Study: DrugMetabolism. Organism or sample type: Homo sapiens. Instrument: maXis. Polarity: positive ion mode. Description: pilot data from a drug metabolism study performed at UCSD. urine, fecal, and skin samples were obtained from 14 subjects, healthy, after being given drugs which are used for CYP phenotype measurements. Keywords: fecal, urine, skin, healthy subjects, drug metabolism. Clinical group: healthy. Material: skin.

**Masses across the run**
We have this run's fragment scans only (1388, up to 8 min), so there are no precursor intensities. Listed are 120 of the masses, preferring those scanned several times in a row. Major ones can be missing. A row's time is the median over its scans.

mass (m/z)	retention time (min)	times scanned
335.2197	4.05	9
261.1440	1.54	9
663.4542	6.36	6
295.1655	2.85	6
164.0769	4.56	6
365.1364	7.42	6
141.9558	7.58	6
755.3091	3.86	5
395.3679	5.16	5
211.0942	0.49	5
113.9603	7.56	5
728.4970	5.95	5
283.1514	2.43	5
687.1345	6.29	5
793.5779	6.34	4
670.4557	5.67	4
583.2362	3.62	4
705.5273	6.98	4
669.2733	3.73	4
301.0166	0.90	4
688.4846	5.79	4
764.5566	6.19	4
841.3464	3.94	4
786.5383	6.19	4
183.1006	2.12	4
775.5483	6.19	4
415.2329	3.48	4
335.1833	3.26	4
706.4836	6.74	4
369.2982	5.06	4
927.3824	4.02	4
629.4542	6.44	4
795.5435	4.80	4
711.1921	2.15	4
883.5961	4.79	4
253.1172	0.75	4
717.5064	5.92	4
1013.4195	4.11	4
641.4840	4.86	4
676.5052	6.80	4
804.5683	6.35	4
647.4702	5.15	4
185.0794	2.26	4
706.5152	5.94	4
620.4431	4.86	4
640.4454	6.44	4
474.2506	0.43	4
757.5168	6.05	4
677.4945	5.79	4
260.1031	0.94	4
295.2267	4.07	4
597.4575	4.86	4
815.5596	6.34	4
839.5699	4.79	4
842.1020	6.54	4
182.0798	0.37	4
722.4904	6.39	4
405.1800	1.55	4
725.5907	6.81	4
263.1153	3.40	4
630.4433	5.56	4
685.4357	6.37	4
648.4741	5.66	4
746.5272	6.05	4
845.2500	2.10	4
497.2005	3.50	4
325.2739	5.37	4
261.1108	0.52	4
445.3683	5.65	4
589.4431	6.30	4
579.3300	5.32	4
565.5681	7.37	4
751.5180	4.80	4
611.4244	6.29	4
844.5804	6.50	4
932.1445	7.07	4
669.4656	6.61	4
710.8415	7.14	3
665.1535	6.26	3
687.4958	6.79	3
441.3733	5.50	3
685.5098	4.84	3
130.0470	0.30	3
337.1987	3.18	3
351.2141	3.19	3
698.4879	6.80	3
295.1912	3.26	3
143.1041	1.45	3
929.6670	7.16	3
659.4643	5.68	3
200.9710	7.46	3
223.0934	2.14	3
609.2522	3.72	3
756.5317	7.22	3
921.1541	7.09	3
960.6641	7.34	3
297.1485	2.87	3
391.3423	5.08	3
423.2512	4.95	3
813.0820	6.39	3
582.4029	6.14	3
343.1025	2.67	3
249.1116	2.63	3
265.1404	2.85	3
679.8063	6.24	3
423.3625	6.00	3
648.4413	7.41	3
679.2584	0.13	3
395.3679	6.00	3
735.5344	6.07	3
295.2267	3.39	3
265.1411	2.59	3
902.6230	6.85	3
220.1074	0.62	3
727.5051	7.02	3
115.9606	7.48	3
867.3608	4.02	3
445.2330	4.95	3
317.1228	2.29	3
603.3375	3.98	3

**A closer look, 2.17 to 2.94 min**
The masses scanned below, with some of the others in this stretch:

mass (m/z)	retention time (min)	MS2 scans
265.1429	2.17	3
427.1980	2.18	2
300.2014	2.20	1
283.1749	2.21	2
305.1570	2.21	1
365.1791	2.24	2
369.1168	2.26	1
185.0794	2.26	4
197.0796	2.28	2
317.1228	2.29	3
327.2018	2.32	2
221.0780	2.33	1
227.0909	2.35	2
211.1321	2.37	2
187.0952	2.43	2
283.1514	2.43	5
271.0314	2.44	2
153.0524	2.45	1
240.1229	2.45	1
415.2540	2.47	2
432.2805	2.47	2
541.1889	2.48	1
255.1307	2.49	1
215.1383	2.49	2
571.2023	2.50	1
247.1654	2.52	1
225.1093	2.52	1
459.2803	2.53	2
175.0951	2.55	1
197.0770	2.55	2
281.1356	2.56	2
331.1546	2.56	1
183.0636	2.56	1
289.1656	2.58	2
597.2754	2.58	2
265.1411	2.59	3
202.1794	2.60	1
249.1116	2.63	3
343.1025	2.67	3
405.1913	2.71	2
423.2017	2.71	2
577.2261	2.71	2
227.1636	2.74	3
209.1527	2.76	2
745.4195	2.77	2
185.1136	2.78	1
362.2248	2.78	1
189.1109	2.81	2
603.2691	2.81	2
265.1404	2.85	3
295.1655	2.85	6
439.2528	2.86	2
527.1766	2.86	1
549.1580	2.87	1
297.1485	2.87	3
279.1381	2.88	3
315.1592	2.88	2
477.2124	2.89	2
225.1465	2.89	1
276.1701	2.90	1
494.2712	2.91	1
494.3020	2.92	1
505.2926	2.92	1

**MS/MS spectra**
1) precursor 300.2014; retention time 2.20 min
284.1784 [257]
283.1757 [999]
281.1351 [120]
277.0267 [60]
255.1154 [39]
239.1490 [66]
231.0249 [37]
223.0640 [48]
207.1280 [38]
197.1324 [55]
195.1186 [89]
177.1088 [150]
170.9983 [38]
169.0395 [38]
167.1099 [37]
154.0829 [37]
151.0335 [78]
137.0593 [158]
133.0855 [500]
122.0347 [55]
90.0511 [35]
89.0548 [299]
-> Ion formula C12H30NO7+; adduct and structure open. This ion alone may not settle the call. Confidence 0.90.
Peak assignments:
  283.1757 = C12H27O7+
  239.1490 = C10H23O6+
  137.0593 = C8H9O2+
  133.0855 = C6H13O3+

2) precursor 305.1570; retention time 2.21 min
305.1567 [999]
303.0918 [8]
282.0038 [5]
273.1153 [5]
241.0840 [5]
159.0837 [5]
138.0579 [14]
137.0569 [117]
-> [M+Na]+ of C12H26O7; best candidate, uncertain: Hexaethylene glycol, OCCOCCOCCOCCOCCOCCO. This ion alone may not settle the call. Confidence 0.54.

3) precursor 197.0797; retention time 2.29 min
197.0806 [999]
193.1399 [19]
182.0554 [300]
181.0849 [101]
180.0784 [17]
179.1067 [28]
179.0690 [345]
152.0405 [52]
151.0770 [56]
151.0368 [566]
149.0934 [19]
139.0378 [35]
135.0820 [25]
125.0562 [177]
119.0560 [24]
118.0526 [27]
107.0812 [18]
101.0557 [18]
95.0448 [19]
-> Likely formula C10H12O4 ([M+H]+, ion C10H13O4+). Confidence 0.92.
Peak assignments:
  197.0806 = precursor
  179.0690 = C10H11O3+
  151.0368 = C8H7O3+
  139.0378 = C7H7O3+
Possible structures for C10H12O4 [M+H]+ (probability):
  0.34 beta-Hydroxypropiovanillone, COc1cc(C(=O)CCO)ccc1O
  0.05 Ethyl vanillate, CCOC(=O)c1ccc(O)c(OC)c1
  0.03 2,4'-dihydroxy-3'-methoxypropiophenone, COc1cc(C(=O)C(C)O)ccc1O
  0.58 something else

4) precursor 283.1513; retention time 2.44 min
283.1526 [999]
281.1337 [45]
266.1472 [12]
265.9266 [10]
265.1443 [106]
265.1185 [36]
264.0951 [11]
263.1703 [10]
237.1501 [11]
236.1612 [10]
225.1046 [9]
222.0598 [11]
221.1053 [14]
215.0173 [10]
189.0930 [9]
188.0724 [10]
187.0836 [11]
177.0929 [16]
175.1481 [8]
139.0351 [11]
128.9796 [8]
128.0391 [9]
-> Best ion formula, uncertain: C15H23O5+. This scan alone may not settle the call.

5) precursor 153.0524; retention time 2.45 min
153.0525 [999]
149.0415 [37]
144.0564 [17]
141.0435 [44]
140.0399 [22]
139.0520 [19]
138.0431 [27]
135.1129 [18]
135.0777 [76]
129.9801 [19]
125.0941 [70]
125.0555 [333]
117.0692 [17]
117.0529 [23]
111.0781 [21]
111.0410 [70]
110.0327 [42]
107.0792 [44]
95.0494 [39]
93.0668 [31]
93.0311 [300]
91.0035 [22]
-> Best ion formula, uncertain: C6H10NaO3+. Confidence 0.52.
Peak assignments:
  153.0525 = precursor
  125.0555 = C5H10NaO2+
  117.0529 = C5H9O3+
  111.0410 = C4H8NaO2+
  95.0494 = C6H7O+
  93.0311 = C4H6NaO+

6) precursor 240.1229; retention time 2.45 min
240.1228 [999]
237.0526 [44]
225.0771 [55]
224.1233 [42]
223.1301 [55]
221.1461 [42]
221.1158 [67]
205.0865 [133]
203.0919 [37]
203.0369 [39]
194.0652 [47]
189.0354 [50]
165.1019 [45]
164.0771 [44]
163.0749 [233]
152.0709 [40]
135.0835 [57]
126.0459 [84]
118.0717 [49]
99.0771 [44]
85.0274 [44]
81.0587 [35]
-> Best ion formula, uncertain: C12H18NO4+.

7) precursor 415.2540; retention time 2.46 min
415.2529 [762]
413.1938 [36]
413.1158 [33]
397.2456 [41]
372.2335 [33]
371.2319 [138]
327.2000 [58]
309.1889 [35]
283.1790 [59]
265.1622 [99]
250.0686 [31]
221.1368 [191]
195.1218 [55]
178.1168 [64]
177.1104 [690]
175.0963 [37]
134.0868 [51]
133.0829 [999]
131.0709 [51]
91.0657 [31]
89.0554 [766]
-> Ion formula C18H39O10+; adduct and structure open. This scan alone may not settle the call. Some main peaks are unassigned, so the spectrum may be mixed.

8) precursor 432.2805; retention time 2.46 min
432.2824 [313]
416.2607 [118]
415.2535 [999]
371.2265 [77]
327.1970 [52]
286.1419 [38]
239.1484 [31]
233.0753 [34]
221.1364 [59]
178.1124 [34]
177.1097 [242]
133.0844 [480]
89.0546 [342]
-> Likely Nonaethylene glycol, OCCOCCOCCOCCOCCOCCOCCOCCOCCO (C18H38O10, [M+NH4]+). Confidence 0.84. Likely class: Organooxygen compounds.
Peak assignments:
  432.2824 = precursor
  415.2535 = C18H39O10+
  371.2265 = C16H35O9+ from *OCCOCCOCCOCCOCCOCCOCCOCCO
  327.1970 = C14H31O8+ from *OCCOCCOCCOCCOCCOCCOCCO
  221.1364 = C10H21O5+ from *CCOCCOCCOCCOCCO
  177.1097 = C8H17O4+ from *CCOCCOCCOCCO
  133.0844 = C6H13O3+ from *CCOCCOCCO
Possible structures for C18H38O10 [M+NH4]+ (probability):
  0.84 Nonaethylene glycol, OCCOCCOCCOCCOCCOCCOCCOCCOCCO
  0.16 something else

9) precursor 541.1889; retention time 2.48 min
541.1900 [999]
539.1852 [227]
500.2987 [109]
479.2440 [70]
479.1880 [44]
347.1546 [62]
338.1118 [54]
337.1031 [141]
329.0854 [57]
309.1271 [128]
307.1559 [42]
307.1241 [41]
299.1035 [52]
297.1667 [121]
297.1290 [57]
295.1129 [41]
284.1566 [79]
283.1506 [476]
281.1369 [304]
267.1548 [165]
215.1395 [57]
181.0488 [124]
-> Likely formula C23H34O13 ([M+Na]+, ion C23H34NaO13+). Confidence 0.88. Likely class: Saccharolipids. This ion alone may not settle the call.
Peak assignments:
  541.1900 = precursor
  479.1880 = C22H32NaO10+
  347.1546 = C12H27O11+
  337.1031 = C20H17O5+
  309.1271 = C14H22NaO6+
  307.1559 = C17H23O5+
  267.1548 = C13H24NaO4+
  215.1395 = C13H20NaO+
  181.0488 = C9H9O4+

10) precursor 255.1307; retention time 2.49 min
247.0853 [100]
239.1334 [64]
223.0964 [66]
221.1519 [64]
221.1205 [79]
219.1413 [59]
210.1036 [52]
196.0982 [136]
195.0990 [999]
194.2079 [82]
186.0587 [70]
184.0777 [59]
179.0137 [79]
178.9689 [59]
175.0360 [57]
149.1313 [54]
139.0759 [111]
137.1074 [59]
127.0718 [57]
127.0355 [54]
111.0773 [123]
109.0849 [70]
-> Best ion formula, uncertain: C12H19N2O4+. Possibly formed in the source. Confidence 0.57.
Peak assignments:
  195.0990 = C11H15O3+
  149.1313 = C11H17+
  139.0759 = C8H11O2+
  137.1074 = C8H13N2+

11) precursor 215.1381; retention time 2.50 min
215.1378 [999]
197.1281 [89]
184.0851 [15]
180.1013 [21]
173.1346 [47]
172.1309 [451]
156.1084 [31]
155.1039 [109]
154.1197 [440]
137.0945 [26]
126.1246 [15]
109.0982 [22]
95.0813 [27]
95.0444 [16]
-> Ion formula C10H19N2O3+; adduct and structure open. This scan alone may not settle the call.

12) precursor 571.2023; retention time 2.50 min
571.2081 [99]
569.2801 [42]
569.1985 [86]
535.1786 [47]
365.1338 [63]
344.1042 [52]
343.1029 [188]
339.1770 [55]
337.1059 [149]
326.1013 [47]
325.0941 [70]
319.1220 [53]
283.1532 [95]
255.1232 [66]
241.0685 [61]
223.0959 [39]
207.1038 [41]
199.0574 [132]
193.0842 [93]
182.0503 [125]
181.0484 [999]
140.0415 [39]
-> Likely formula C26H34O14 ([M+H]+, ion C26H35O14+). Confidence 0.91. Likely class: Tannins. This scan alone may not settle the call.
Peak assignments:
  535.1786 = C26H31O12+
  343.1029 = C15H19O9+
  339.1770 = C18H27O6+
  319.1220 = C10H23O11+
  283.1532 = C15H23O5+
  255.1232 = C13H19O5+
  241.0685 = C11H13O6+
  199.0574 = C9H11O5+
  193.0842 = C11H13O3+
  181.0484 = C9H9O4+

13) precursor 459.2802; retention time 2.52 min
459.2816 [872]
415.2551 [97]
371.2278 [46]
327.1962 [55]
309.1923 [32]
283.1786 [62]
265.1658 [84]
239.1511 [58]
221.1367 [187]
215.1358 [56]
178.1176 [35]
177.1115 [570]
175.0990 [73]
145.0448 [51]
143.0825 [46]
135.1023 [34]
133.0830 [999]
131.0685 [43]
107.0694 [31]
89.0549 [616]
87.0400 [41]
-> Ion formula C20H43O11+; adduct and structure open. This scan alone may not settle the call.

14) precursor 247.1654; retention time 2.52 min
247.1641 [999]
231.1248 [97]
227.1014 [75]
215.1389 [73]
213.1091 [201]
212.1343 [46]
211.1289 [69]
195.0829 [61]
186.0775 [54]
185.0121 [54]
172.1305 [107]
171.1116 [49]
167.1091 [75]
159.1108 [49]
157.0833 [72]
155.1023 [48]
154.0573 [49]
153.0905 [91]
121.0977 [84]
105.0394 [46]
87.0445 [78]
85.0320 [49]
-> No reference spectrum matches. No formula scored well. Precursor loses CH4O to 215.1389. Small ions: 87.0445 C4H7O2+.

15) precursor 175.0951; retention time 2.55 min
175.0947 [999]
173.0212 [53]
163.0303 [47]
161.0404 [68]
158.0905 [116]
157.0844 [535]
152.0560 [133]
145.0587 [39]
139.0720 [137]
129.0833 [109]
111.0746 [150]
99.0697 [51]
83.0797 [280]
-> Likely formula C8H14O4 ([M+H]+, ion C8H15O4+).

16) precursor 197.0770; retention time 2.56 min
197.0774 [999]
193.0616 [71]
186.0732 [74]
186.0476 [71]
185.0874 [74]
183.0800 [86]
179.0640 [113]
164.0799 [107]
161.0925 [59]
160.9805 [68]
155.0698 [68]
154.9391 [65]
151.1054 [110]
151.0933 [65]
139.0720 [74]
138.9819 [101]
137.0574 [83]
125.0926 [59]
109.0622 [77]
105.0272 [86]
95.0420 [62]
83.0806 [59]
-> Appears at about the same time as scan 15, and together they fit one molecule, C8H14O4, as [M+H]+ there and [M+Na]+ here. That would make the ion C8H14NaO4+.

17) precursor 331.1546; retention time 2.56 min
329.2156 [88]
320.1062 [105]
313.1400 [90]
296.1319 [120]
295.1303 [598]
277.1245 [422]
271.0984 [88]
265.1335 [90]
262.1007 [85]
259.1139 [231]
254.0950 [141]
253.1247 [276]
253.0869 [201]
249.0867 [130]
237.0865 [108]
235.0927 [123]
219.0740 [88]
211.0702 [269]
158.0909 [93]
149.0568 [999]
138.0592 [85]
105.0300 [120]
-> Best ion formula, uncertain: C19H23O5+. This scan alone may not settle the call. Some main peaks are unassigned, so the spectrum may be mixed.

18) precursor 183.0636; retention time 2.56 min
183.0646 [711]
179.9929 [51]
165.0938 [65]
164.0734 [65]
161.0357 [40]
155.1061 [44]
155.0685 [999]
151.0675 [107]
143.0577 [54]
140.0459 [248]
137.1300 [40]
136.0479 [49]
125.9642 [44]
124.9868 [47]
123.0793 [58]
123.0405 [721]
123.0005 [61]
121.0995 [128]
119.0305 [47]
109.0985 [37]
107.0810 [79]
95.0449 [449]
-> Ion formula C9H11O4+; adduct and structure open. This scan alone may not settle the call.

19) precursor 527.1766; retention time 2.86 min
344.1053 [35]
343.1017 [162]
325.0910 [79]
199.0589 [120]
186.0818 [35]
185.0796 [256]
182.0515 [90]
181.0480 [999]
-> Tentatively COc1cc(C(=O)OCC2OC(Oc3cc(OC)c(OC)c(OC)c3)C(O)C(O)C2O)cc(OC)c1O or a related isomer (C24H30O13, [M+H]+). Confidence 0.53. Likely class: Tannins.
Peak assignments:
  343.1017 = C15H19O9+
  325.0910 = C15H17O8+
  199.0589 = C9H11O5+
  185.0796 = C9H13O4+
  181.0480 = C9H9O4+
Possible structures for C24H30O13 [M+H]+ (probability):
  0.12 COc1cc(C(=O)OCC2OC(Oc3cc(OC)c(OC)c(OC)c3)C(O)C(O)C2O)cc(OC)c1O
  0.04 COc1cc(OC)c(OC2OC(COC(=O)c3cc(OC)c(O)c(OC)c3)C(O)C(O)C2O)c(OC)c1 (in silico)
  0.84 something else

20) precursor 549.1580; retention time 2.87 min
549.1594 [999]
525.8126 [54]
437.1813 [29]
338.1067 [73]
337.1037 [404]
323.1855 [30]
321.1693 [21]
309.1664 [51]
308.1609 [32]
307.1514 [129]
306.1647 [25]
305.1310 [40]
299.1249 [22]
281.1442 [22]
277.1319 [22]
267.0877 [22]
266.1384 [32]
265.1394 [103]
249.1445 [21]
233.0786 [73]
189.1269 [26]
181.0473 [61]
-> Elutes with scan 19, and the two masses fit one molecule, C24H30O13, as [M+H]+ there and [M+Na]+ here. That would make the ion C24H30NaO13+.
Peak assignments:
  549.1594 = precursor
  437.1813 = C22H29O9+
  337.1037 = C18H18NaO5+
  323.1855 = C18H27O5+
  267.0877 = C13H15O6+
  249.1445 = C13H22NaO3+
  189.1269 = C13H17O+

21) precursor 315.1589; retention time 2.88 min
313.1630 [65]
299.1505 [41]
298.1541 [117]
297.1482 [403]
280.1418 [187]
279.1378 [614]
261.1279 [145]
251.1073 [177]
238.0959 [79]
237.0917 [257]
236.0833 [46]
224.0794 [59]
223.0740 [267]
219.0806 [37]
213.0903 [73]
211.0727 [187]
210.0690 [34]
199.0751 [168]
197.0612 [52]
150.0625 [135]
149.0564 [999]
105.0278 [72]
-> Ion formula C19H23O4+; adduct and structure open. Confidence 0.98.
Peak assignments:
  297.1482 = C19H21O3+
  279.1378 = C19H19O2+
  261.1279 = C19H17O+
  251.1073 = C17H15O2+
  237.0917 = C16H13O2+
  213.0903 = C14H13O2+
  211.0727 = C14H11O2+
  199.0751 = C13H11O2+

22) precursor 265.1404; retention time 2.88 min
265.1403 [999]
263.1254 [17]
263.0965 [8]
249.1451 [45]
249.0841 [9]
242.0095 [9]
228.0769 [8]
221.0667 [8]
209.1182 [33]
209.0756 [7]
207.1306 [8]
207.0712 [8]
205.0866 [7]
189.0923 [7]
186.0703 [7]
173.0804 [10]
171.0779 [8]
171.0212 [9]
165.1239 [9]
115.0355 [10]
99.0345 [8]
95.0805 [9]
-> Ion formula C15H21O4+; adduct and structure open. This scan alone may not settle the call.

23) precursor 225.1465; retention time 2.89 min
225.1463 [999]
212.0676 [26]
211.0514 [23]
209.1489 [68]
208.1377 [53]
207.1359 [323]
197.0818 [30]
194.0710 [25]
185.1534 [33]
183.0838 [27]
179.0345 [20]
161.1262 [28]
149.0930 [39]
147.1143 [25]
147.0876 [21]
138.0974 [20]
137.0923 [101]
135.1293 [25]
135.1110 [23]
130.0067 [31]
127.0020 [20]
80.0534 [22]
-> Likely formula C13H20O3 ([M+H]+, ion C13H21O3+). This scan alone may not settle the call. Confidence 0.88.
Peak assignments:
  225.1463 = precursor
  207.1359 = C13H19O2+

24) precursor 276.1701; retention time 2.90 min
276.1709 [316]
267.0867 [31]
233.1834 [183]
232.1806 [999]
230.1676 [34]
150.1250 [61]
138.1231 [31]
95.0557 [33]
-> Ion formula C15H22N3O2+; adduct and structure open. This scan alone may not settle the call. Confidence 0.93.
Peak assignments:
  276.1709 = precursor
  232.1806 = C14H22N3+
Possible structures for C15H21N3O2 [M+H]+ (probability):
  0.10 CCCCCc1cccn1C(Cc1cnc[nH]1)C(=O)O (in silico)
  0.90 something else

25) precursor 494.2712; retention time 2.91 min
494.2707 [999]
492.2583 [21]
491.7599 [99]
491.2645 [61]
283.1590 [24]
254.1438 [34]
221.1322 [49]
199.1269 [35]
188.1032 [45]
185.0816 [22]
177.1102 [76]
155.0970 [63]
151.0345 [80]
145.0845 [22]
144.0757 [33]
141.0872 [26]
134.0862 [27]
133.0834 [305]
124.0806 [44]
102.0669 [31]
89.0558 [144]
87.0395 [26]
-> Best ion formula, uncertain: C26H40NO8+. This ion alone may not settle the call.

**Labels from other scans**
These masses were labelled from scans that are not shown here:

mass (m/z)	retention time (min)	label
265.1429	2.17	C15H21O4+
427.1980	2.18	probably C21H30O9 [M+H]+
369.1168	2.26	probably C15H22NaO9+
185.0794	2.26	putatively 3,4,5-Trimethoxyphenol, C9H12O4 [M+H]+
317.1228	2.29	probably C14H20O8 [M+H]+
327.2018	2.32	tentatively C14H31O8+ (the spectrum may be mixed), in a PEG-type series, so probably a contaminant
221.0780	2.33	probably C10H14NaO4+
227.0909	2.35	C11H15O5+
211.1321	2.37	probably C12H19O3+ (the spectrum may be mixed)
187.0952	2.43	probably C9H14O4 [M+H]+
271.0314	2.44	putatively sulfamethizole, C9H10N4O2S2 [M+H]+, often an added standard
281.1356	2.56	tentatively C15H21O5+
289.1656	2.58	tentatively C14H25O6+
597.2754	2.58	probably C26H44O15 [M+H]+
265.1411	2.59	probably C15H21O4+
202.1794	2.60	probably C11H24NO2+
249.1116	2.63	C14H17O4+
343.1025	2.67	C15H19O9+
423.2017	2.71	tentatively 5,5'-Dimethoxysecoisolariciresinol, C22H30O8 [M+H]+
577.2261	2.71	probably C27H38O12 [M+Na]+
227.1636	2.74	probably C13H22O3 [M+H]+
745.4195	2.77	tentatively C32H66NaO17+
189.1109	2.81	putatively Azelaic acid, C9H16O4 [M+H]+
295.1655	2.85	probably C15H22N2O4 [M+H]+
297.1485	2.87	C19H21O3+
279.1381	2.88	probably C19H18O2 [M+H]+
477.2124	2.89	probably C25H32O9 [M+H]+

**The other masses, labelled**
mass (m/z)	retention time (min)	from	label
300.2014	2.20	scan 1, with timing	probably [M+NH4]+ of the molecule that gives 305.1570 (tentatively Hexaethylene glycol), usually a lab contaminant
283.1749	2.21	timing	probably [M+H]+ of the molecule that gives 305.1570 (tentatively Hexaethylene glycol), usually a lab contaminant
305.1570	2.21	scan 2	tentatively Hexaethylene glycol, C12H26O7 [M+Na]+, usually a lab contaminant
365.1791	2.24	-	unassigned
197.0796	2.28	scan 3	probably C10H12O4 [M+H]+
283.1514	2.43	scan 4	tentatively C15H23O5+
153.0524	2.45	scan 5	tentatively C6H10NaO3+
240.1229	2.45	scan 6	tentatively C12H18NO4+
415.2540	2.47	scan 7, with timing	probably [M+H]+ of the molecule that gives 432.2805 (likely Nonaethylene glycol), usually a lab contaminant
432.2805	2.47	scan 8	likely Nonaethylene glycol, C18H38O10 [M+NH4]+, usually a lab contaminant
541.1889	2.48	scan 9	probably C23H34O13 [M+Na]+
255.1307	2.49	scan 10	tentatively C12H19N2O4+
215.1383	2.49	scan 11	probably C10H19N2O3+
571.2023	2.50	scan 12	probably C26H34O14 [M+H]+
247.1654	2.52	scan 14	unassigned
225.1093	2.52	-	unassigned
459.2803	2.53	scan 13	probably C20H43O11+, in a PEG-type series, so probably a contaminant
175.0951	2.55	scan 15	probably C8H14O4 [M+H]+
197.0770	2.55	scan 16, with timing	probably [M+Na]+ of the molecule that gives 175.0951 (C8H14O4)
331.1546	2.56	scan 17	tentatively C19H23O5+ (the spectrum may be mixed)
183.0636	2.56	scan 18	probably C9H11O4+
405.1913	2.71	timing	probably [M+H-H2O]+ of the molecule that gives 423.2017 (tentatively 5,5'-Dimethoxysecoisolariciresinol)
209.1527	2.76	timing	probably [M+H-H2O]+ of the molecule that gives 227.1636 (C13H22O3)
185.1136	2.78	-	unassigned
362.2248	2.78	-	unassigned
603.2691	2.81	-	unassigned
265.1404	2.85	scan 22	probably C15H21O4+
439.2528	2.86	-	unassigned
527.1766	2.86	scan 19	tentatively COc1cc(C(=O)OCC2OC(Oc3cc(OC)c(OC)c(OC)c3)C(O)C(O)C2O)cc(OC)c1O or an isomer, C24H30O13 [M+H]+
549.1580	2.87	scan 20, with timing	probably [M+Na]+ of the molecule that gives 527.1766 (C24H30O13)
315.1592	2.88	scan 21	C19H23O4+
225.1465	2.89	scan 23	probably C13H20O3 [M+H]+
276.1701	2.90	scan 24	probably C15H22N3O2+
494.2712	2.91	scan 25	tentatively C26H40NO8+
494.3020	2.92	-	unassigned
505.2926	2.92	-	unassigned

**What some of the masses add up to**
- At 2.21 min, 3 masses probably come from one molecule, tentatively Hexaethylene glycol (C12H26O7), usually a lab contaminant: 305.1570 [M+Na]+, 283.1749 [M+H]+ and 300.2014 [M+NH4]+.
- At 2.47 min, 2 masses probably come from one molecule, likely Nonaethylene glycol (C18H38O10), usually a lab contaminant: 432.2805 [M+NH4]+ and 415.2540 [M+H]+.
- At 2.55 min, 2 masses probably come from one molecule, C8H14O4: 175.0951 [M+H]+ and 197.0770 [M+Na]+.
- At 2.71 min, 2 masses probably come from one molecule, tentatively 5,5'-Dimethoxysecoisolariciresinol (C22H30O8): 423.2017 [M+H]+ and 405.1913 [M+H-H2O]+.
- At 2.74 min, 2 masses probably come from one molecule, C13H22O3: 227.1636 [M+H]+ and 209.1527 [M+H-H2O]+.
- At 2.86 min, 2 masses probably come from one molecule, tentatively COc1cc(C(=O)OCC2OC(Oc3cc(OC)c(OC)c(OC)c3)C(O)C(O)C2O)cc(OC)c1O or an isomer (C24H30O13): 527.1766 [M+H]+ and 549.1580 [M+Na]+.